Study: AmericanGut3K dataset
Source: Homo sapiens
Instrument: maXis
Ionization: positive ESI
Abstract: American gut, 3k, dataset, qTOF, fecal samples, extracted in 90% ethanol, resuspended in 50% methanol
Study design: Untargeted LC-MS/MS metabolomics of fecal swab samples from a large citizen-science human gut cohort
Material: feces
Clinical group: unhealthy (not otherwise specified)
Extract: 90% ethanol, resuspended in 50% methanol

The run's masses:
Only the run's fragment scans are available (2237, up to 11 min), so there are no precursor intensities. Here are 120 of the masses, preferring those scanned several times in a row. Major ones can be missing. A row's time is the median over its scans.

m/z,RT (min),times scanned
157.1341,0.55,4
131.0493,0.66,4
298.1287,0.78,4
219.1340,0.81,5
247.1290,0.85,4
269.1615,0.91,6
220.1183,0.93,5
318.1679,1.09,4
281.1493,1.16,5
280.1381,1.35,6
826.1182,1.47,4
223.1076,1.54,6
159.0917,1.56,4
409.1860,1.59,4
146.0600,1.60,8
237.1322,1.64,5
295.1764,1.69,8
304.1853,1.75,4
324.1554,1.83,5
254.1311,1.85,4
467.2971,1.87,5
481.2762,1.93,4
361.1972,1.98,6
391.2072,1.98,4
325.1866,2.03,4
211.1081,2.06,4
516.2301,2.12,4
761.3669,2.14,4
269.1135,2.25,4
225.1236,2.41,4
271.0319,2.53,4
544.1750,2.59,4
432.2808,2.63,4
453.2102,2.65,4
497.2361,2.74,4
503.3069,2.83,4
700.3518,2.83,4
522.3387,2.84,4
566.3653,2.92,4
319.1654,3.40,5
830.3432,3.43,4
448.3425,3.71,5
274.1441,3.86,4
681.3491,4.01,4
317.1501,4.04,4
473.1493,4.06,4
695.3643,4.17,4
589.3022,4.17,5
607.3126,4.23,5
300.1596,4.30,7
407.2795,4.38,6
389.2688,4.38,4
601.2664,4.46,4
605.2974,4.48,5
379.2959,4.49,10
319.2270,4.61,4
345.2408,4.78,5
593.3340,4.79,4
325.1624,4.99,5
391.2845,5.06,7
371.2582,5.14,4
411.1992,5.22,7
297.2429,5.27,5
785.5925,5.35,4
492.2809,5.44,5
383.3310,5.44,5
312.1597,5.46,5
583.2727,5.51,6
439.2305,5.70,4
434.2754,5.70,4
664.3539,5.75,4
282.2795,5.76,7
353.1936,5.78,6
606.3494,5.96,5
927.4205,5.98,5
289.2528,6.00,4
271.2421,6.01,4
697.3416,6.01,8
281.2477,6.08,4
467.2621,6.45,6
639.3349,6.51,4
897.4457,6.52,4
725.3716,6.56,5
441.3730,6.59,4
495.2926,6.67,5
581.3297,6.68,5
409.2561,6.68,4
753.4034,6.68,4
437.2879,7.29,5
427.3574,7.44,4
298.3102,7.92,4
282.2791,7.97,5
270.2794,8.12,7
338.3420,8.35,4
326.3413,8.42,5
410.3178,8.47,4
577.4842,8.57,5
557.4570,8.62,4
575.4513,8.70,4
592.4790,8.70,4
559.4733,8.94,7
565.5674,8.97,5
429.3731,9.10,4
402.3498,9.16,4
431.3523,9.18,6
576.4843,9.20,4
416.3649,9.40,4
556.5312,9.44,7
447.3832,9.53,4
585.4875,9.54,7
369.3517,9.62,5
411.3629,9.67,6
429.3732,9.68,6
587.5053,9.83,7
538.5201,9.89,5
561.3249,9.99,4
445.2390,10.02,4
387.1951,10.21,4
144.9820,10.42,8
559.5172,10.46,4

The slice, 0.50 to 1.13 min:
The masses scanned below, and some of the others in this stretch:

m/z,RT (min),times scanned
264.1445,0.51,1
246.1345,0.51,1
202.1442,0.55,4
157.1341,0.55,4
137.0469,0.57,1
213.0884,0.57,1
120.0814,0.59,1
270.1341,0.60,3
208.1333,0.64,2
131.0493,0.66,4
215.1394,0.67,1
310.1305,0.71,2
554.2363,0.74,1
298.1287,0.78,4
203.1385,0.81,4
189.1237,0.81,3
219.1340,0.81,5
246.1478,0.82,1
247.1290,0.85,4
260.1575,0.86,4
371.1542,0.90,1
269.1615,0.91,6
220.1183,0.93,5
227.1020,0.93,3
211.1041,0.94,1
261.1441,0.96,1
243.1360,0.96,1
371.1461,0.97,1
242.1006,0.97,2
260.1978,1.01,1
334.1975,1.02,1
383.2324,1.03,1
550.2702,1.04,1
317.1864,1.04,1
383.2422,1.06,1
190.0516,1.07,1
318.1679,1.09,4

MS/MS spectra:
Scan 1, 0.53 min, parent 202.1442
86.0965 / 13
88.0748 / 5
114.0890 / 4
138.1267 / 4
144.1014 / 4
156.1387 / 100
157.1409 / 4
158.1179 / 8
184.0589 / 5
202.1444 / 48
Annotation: C10H20NO3+; most likely C10H19NO3 as [M+H]+. No structure assigned. This scan alone may not settle the call. Estimated probability 0.76.
Peak formulas, by exact mass:
- 86.0965 C5H12N+
- 88.0748 C4H10NO+
- 144.1014 C7H14NO2+ (C3H6O lost)
- 156.1387 C9H18NO+ (CH2O2 lost)
- 158.1179 C8H16NO2+ (C2H4O lost)
- 202.1444 C10H20NO3+ precursor

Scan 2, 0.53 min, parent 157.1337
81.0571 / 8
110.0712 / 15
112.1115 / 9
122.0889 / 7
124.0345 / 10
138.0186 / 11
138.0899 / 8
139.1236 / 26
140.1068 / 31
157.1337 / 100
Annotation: Composition C8H17N2O+; not identified further.

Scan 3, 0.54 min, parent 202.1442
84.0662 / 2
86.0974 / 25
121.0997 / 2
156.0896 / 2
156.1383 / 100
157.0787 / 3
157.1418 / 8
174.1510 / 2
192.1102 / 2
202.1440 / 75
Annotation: C10H20NO3+; most likely C10H19NO3 as [M+H]+. No structure assigned. This scan alone may not settle the call. Estimated probability 0.92.
Possible structures for C10H19NO3 [M+H]+ (probability):
- CC(=O)C(C)NC(CC(C)C)C(=O)O (in silico) (0.07)
- CCC(C)C(NC(C)C(C)=O)C(=O)O (in silico) (0.06)
- none of these (0.87)
Peak formulas, by exact mass:
- 86.0974 C5H12N+
- 156.1383 C9H18NO+ (CH2O2 lost)
- 202.1440 C10H20NO3+ precursor

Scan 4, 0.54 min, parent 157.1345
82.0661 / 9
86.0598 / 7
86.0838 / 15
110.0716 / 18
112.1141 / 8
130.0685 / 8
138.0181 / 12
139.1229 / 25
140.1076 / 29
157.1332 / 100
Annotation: Neutral losses: NH3 to 140.1076, H2O to 139.1229, CH3NO to 112.1141. Low-mass fragments fit 140.1076 C8H14NO+, 139.1229 C8H15N2+, 86.0598 C4H8NO+. Formula: undetermined. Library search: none.

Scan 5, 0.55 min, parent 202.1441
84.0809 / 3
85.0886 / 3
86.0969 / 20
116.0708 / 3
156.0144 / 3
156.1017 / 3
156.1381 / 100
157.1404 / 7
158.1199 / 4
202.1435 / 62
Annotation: C10H20NO3+; most likely C10H19NO3 as [M+H]+. No structure assigned. Estimated probability 0.93.
Possible structures for C10H19NO3 [M+H]+ (probability):
- CC(=O)C(C)NC(CC(C)C)C(=O)O (in silico) (0.08)
- CCC(C)C(NC(C)C(C)=O)C(=O)O (in silico) (0.07)
- none of these (0.85)
Peak formulas, by exact mass:
- 86.0969 C5H12N+
- 156.1381 C9H18NO+ (CH2O2 lost)
- 202.1435 C10H20NO3+ precursor

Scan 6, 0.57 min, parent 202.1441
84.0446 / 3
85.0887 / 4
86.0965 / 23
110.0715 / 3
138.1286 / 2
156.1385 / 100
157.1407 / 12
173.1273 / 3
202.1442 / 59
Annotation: C10H20NO3+; most likely C10H19NO3 as [M+H]+. No structure assigned. This scan alone may not settle the call. Estimated probability 0.76.
Peak formulas, by exact mass:
- 86.0965 C5H12N+
- 156.1385 C9H18NO+ (CH2O2 lost)
- 202.1442 C10H20NO3+ precursor

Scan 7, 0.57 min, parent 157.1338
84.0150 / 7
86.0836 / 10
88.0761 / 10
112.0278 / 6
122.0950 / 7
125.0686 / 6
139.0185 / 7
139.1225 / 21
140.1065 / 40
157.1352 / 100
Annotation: Neutral losses: NH3 to 140.1065, H2O to 139.1225. Ranked ion formulas (unconfirmed): C8H17N2O+, score 0.92. Top candidate: [M+H]+ of C8H16N2O. If C8H17N2O+: fragments: 140.1065 C8H14NO+, 139.1225 C8H15N2+, 88.0761 C4H10NO+. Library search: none.

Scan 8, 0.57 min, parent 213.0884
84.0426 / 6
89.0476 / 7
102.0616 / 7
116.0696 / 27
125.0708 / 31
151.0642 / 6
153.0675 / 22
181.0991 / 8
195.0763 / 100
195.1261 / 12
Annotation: Best ion formula, uncertain: C12H14NaO2+. This ion alone may not settle the call.

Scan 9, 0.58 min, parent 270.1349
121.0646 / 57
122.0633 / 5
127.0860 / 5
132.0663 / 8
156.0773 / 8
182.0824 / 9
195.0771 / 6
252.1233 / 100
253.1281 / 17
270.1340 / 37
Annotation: Neutral losses: H2O to 252.1233. Ranked ion formulas (unconfirmed): C13H20NO5+, score 0.65. Top candidate: [M+H]+ of C13H19NO5. If C13H20NO5+: peaks explained: 252.1233 C13H18NO4+, 132.0663 C5H10NO3+, 121.0646 C8H9O+. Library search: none.

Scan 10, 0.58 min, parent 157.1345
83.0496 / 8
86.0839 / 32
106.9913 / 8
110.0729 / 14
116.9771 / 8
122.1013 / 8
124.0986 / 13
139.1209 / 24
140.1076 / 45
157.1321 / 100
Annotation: Neutral losses: NH3 to 140.1076. Low-mass fragments fit 140.1076 C8H14NO+, 83.0496 C5H7O+. Formula: undetermined. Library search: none.

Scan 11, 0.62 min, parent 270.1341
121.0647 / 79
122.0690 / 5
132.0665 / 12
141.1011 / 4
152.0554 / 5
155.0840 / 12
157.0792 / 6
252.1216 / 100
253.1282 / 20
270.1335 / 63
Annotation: Best ion formula, uncertain: C13H20NO5+. This ion alone may not settle the call.

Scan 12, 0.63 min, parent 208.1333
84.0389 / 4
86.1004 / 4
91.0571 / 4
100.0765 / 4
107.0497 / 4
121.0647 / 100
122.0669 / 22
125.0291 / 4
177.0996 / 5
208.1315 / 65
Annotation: Ranked ion formulas (unconfirmed): C12H18NO2+, score 0.52. Top candidate: [M+H]+ of C12H17NO2. If C12H18NO2+: fragments: 121.0647 C8H9O+, 100.0765 C5H10NO+. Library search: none.

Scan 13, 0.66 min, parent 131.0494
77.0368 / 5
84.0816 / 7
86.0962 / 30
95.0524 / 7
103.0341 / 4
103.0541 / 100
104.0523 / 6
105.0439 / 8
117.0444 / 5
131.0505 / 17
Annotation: Neutral losses: CO to 103.0541. Low-mass fragments fit 103.0541 C8H7+. Formula: undetermined. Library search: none.

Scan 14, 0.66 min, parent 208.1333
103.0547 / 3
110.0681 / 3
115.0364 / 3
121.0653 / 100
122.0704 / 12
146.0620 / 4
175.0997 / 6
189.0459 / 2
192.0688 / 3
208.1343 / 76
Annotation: Composition C12H18NO2+; not identified further. This scan alone may not settle the call. Estimated probability 0.98.
Peak formulas, by exact mass:
- 121.0653 C8H9O+ (C4H9NO lost)
- 208.1343 C12H18NO2+ precursor

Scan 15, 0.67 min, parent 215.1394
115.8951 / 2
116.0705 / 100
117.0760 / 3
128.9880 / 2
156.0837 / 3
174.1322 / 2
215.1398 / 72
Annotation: C10H19N2O3+; most likely C10H18N2O3 as [M+H]+. No structure assigned. Estimated probability 0.93.
Possible structures for C10H18N2O3 [M+H]+ (probability):
- Valylproline, CC(C)C(N)C(=O)N1CCCC1C(=O)O (0.17)
- none of these (0.83)
Peak formulas, by exact mass:
- 116.0705 C5H10NO2+ (C5H9NO lost)
- 215.1398 C10H19N2O3+ precursor

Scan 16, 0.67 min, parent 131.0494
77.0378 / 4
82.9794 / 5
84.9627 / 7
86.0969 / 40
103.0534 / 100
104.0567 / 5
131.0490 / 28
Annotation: Neutral losses: CO to 103.0534. Formula: undetermined. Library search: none.

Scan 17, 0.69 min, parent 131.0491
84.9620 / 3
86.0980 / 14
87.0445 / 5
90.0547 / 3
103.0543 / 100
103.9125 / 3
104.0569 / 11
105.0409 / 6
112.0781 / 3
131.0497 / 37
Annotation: Neutral losses: CO to 103.0543. Low-mass fragments fit 103.0543 C8H7+. Formula: undetermined. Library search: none.

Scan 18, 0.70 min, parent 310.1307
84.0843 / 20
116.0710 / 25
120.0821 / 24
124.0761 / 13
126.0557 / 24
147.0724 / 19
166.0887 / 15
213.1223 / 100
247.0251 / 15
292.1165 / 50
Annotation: Low-mass fragments fit 126.0557 C6H8NO2+, 124.0761 C7H10NO+, 116.0710 C5H10NO2+. Formula: undetermined. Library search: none.

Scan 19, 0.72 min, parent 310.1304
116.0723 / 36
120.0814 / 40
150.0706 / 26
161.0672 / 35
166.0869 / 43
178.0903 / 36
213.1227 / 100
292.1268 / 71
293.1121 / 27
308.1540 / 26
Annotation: Low-mass fragments fit 166.0869 C9H12NO2+, 120.0814 C8H10N+. Often a marker: 120.0814 (phenylalanine immonium); isomers are possible. Formula: undetermined. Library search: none.

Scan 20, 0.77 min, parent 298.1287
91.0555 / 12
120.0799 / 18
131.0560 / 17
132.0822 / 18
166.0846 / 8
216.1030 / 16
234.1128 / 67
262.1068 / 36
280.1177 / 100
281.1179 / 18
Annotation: Composition C14H20NO6+; not identified further. This scan alone may not settle the call. Estimated probability 0.95.
Peak formulas, by exact mass:
- 120.0799 C8H10N+
- 216.1030 C13H14NO2+
- 234.1128 C13H16NO3+ (CH2O2 + H2O lost)
- 262.1068 C14H16NO4+ (2 H2O lost)
- 280.1177 C14H18NO5+ (H2O lost)

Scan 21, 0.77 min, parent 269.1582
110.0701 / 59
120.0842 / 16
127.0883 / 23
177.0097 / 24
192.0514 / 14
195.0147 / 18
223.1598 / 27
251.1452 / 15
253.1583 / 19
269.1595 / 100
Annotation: Formula: undetermined. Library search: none.

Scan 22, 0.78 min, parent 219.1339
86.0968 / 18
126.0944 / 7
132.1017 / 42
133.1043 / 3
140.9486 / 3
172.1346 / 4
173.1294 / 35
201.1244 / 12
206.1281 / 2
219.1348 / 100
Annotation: C9H19N2O4+; most likely C9H18N2O4 as [M+H]+. No structure assigned. Estimated probability 0.83. Class: Carboxylic acids and derivatives. This scan alone may not settle the call.
Possible structures for C9H18N2O4 [M+H]+ (probability):
- Serylleucine, CC(C)CC(NC(=O)C(N)CO)C(=O)O (0.15)
- CC(C)CC(NC(=O)C(O)CN)C(=O)O (0.04)
- none of these (0.81)
Peak formulas, by exact mass:
- 86.0968 C5H12N+
- 132.1017 C6H14NO2+ (C3H5NO2 lost)
- 173.1294 C8H17N2O2+ (CH2O2 lost)
- 201.1244 C9H17N2O3+ (H2O lost)
- 219.1348 C9H19N2O4+ precursor

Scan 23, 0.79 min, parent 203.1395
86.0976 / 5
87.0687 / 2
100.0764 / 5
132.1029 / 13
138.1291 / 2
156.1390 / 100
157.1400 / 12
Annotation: C9H19N2O3+; most likely C9H18N2O3 as [M+H]+. No structure assigned.

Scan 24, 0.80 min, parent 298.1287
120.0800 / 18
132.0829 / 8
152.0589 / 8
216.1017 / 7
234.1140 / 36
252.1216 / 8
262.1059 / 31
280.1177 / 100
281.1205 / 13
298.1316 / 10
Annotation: C14H20NO6+; most likely C14H19NO6 as [M+H]+. No structure assigned. This scan alone may not settle the call. Estimated probability 0.92.
Possible structures for C14H19NO6 [M+H]+ (probability):
- O=C(O)C(Cc1ccccc1)NCC(=O)C(O)C(O)CO (0.13)
- none of these (0.87)
Peak formulas, by exact mass:
- 120.0800 C8H10N+
- 216.1017 C13H14NO2+
- 280.1177 C14H18NO5+ (H2O lost)
- 298.1316 C14H20NO6+ precursor

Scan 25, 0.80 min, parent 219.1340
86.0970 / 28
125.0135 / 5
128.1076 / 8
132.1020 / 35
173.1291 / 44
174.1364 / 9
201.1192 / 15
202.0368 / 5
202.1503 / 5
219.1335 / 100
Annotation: C9H19N2O4+; most likely C9H18N2O4 as [M+H]+. No structure assigned. Estimated probability 0.83. Class: Carboxylic acids and derivatives. This scan alone may not settle the call.
Possible structures for C9H18N2O4 [M+H]+ (probability):
- Serylleucine, CC(C)CC(NC(=O)C(N)CO)C(=O)O (0.15)
- CC(C)CC(NC(=O)C(O)CN)C(=O)O (0.04)
- none of these (0.81)
Peak formulas, by exact mass:
- 86.0970 C5H12N+
- 128.1076 C7H14NO+ (C2H5NO3 lost)
- 132.1020 C6H14NO2+ (C3H5NO2 lost)
- 173.1291 C8H17N2O2+ (CH2O2 lost)
- 219.1335 C9H19N2O4+ precursor

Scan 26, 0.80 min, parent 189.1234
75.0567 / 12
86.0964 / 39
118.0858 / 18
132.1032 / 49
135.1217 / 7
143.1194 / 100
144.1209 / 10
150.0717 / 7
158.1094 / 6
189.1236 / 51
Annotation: Composition C8H17N2O3+; not identified further. This scan alone may not settle the call.

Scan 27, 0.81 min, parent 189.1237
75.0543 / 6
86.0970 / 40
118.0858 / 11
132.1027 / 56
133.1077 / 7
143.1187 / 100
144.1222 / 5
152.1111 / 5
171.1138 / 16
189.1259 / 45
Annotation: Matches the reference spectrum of Gly-Leu. Formula C8H16N2O3, ion [M+H]+, structure CC(C)CC(NC(=O)CN)C(=O)O. No standard was run, so an isomer is possible.
Peak formulas, by exact mass:
- 86.0970 C5H12N+
- 132.1027 C6H14NO2+ (C2H3NO lost)
- 143.1187 C7H15N2O+ (CH2O2 lost)
- 171.1138 C8H15N2O2+ (H2O lost)

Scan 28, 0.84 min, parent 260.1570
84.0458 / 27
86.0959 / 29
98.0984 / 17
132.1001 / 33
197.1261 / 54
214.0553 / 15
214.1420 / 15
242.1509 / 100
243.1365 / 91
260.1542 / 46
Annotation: Low-mass fragments fit 86.0959 C5H12N+. Often a marker: 86.0959 (leucine or isoleucine immonium); isomers are possible. Formula: undetermined. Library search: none.

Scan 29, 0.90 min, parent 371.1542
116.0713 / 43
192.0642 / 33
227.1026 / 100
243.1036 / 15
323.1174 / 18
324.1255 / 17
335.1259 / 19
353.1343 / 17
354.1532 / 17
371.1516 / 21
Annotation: Low-mass fragments fit 116.0713 C5H10NO2+. Formula: undetermined. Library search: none.

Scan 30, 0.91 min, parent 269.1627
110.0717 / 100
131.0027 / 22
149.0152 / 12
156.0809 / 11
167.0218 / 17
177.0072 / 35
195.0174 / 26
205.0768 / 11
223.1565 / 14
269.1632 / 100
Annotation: Neutral losses: CH2O2 to 223.1565. Formula: undetermined. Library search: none.

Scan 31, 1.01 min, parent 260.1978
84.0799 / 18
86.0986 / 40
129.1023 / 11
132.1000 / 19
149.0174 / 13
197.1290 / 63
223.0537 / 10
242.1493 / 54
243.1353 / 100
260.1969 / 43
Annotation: Low-mass fragments fit 129.1023 C6H13N2O+. Formula: undetermined. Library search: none.

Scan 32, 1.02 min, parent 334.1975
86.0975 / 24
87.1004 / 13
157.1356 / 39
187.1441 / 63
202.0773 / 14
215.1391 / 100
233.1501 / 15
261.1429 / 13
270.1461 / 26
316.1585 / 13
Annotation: Best ion formula, uncertain: C14H28N3O6+.

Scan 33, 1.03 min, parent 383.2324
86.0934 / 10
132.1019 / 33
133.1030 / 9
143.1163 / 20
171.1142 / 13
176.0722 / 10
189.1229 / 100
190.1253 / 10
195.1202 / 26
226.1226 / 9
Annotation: Best ion formula, uncertain: C23H31N2O3+. Estimated probability 0.59.
Peak formulas, by exact mass:
- 132.1019 C6H14NO2+
- 189.1229 C8H17N2O3+
- 226.1226 C15H16NO+

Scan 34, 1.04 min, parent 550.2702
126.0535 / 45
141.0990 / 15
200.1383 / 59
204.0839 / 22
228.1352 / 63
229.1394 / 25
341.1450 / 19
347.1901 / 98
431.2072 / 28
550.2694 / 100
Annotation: Neutral losses: C8H13NO5 to 347.1901. Formula: undetermined. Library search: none.

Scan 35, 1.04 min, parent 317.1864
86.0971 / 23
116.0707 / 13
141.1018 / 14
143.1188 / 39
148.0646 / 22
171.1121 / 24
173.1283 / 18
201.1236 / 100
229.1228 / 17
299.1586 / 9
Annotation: Best ion formula, uncertain: C18H25N2O3+. Estimated probability 0.86.
Possible structures for C18H21NO3 [M+NH4]+ (probability):
- Codeine, COc1ccc2c3c1OC1C(O)C=CC4C(C2)N(C)CCC341 (0.10)
- Heterocodeine, COC1C=CC2C3Cc4ccc(O)c5c4C2(CCN3C)C1O5 (0.05)
- none of these (0.85)
Peak formulas, by exact mass:
- 86.0971 C5H12N+
- 116.0707 C5H10NO2+
- 141.1018 C7H13N2O+
- 143.1188 C7H15N2O+
- 171.1121 C8H15N2O2+
- 173.1283 C8H17N2O2+
- 201.1236 C9H17N2O3+
- 229.1228 C15H17O2+ (C3H8N2O lost)

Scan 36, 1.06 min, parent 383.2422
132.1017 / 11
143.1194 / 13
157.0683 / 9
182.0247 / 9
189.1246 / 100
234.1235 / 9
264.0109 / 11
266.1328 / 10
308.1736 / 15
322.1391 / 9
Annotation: Low-mass fragments fit 132.1017 C6H14NO2+. Formula: undetermined. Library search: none.

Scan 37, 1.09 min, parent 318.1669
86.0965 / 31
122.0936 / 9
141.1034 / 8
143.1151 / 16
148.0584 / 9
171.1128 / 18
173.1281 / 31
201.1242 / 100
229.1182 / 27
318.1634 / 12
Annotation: Best ion formula, uncertain: C13H24N3O6+. The call may need more than this one scan. Estimated probability 0.55.
Possible structures for C13H23N3O6 [M+H]+ (probability):
- Asp-Ile-Ala, CCC(C)C(NC(=O)C(N)CC(=O)O)C(=O)NC(C)C(=O)O (0.09)
- Leu-Asp-Ala, CC(C)CC(N)C(=O)NC(CC(=O)O)C(=O)NC(C)C(=O)O (0.05)
- Asp-Leu-Ala, CC(C)CC(NC(=O)C(N)CC(=O)O)C(=O)NC(C)C(=O)O (0.04)
- none of these (0.82)
Peak formulas, by exact mass:
- 86.0965 C5H12N+
- 171.1128 C8H15N2O2+
- 173.1281 C8H17N2O2+
- 201.1242 C9H17N2O3+
- 229.1182 C10H17N2O4+ (C3H7NO2 lost)
- 318.1634 C13H24N3O6+ precursor

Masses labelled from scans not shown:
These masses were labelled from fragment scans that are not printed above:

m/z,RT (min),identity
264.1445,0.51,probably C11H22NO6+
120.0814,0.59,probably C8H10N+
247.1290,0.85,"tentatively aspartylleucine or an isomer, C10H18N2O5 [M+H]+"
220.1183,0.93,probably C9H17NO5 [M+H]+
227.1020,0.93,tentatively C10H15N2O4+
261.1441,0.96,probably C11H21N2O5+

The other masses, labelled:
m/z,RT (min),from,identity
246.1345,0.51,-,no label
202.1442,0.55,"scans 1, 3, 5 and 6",probably C10H19NO3 [M+H]+
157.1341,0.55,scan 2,probably C8H17N2O+
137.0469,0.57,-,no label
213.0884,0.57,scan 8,tentatively C12H14NaO2+
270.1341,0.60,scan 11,tentatively C13H20NO5+
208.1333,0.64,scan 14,probably C12H18NO2+
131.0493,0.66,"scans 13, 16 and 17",no label
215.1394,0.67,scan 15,probably C10H18N2O3 [M+H]+
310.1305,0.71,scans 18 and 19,no label
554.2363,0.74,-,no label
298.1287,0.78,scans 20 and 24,probably C14H19NO6 [M+H]+
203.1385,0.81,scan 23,probably C9H18N2O3 [M+H]+
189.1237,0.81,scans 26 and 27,"putatively Gly-Leu or an isomer, C8H16N2O3 [M+H]+"
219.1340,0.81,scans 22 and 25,probably C9H18N2O4 [M+H]+
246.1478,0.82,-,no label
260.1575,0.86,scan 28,no label
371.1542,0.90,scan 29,no label
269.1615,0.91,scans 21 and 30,no label
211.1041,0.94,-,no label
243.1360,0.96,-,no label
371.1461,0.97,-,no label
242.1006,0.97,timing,probably [M+Na]+ of the molecule that gives 220.1183 (C9H17NO5)
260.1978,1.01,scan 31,no label
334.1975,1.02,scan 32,tentatively C14H28N3O6+
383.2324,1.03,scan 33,tentatively C23H31N2O3+
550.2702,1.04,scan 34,no label
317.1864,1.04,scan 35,tentatively C18H25N2O3+
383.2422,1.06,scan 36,no label
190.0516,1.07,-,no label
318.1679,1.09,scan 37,tentatively C13H24N3O6+

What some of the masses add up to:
- At 0.93 min, 2 masses probably come from one molecule, C9H17NO5: 220.1183 [M+H]+ and 242.1006 [M+Na]+.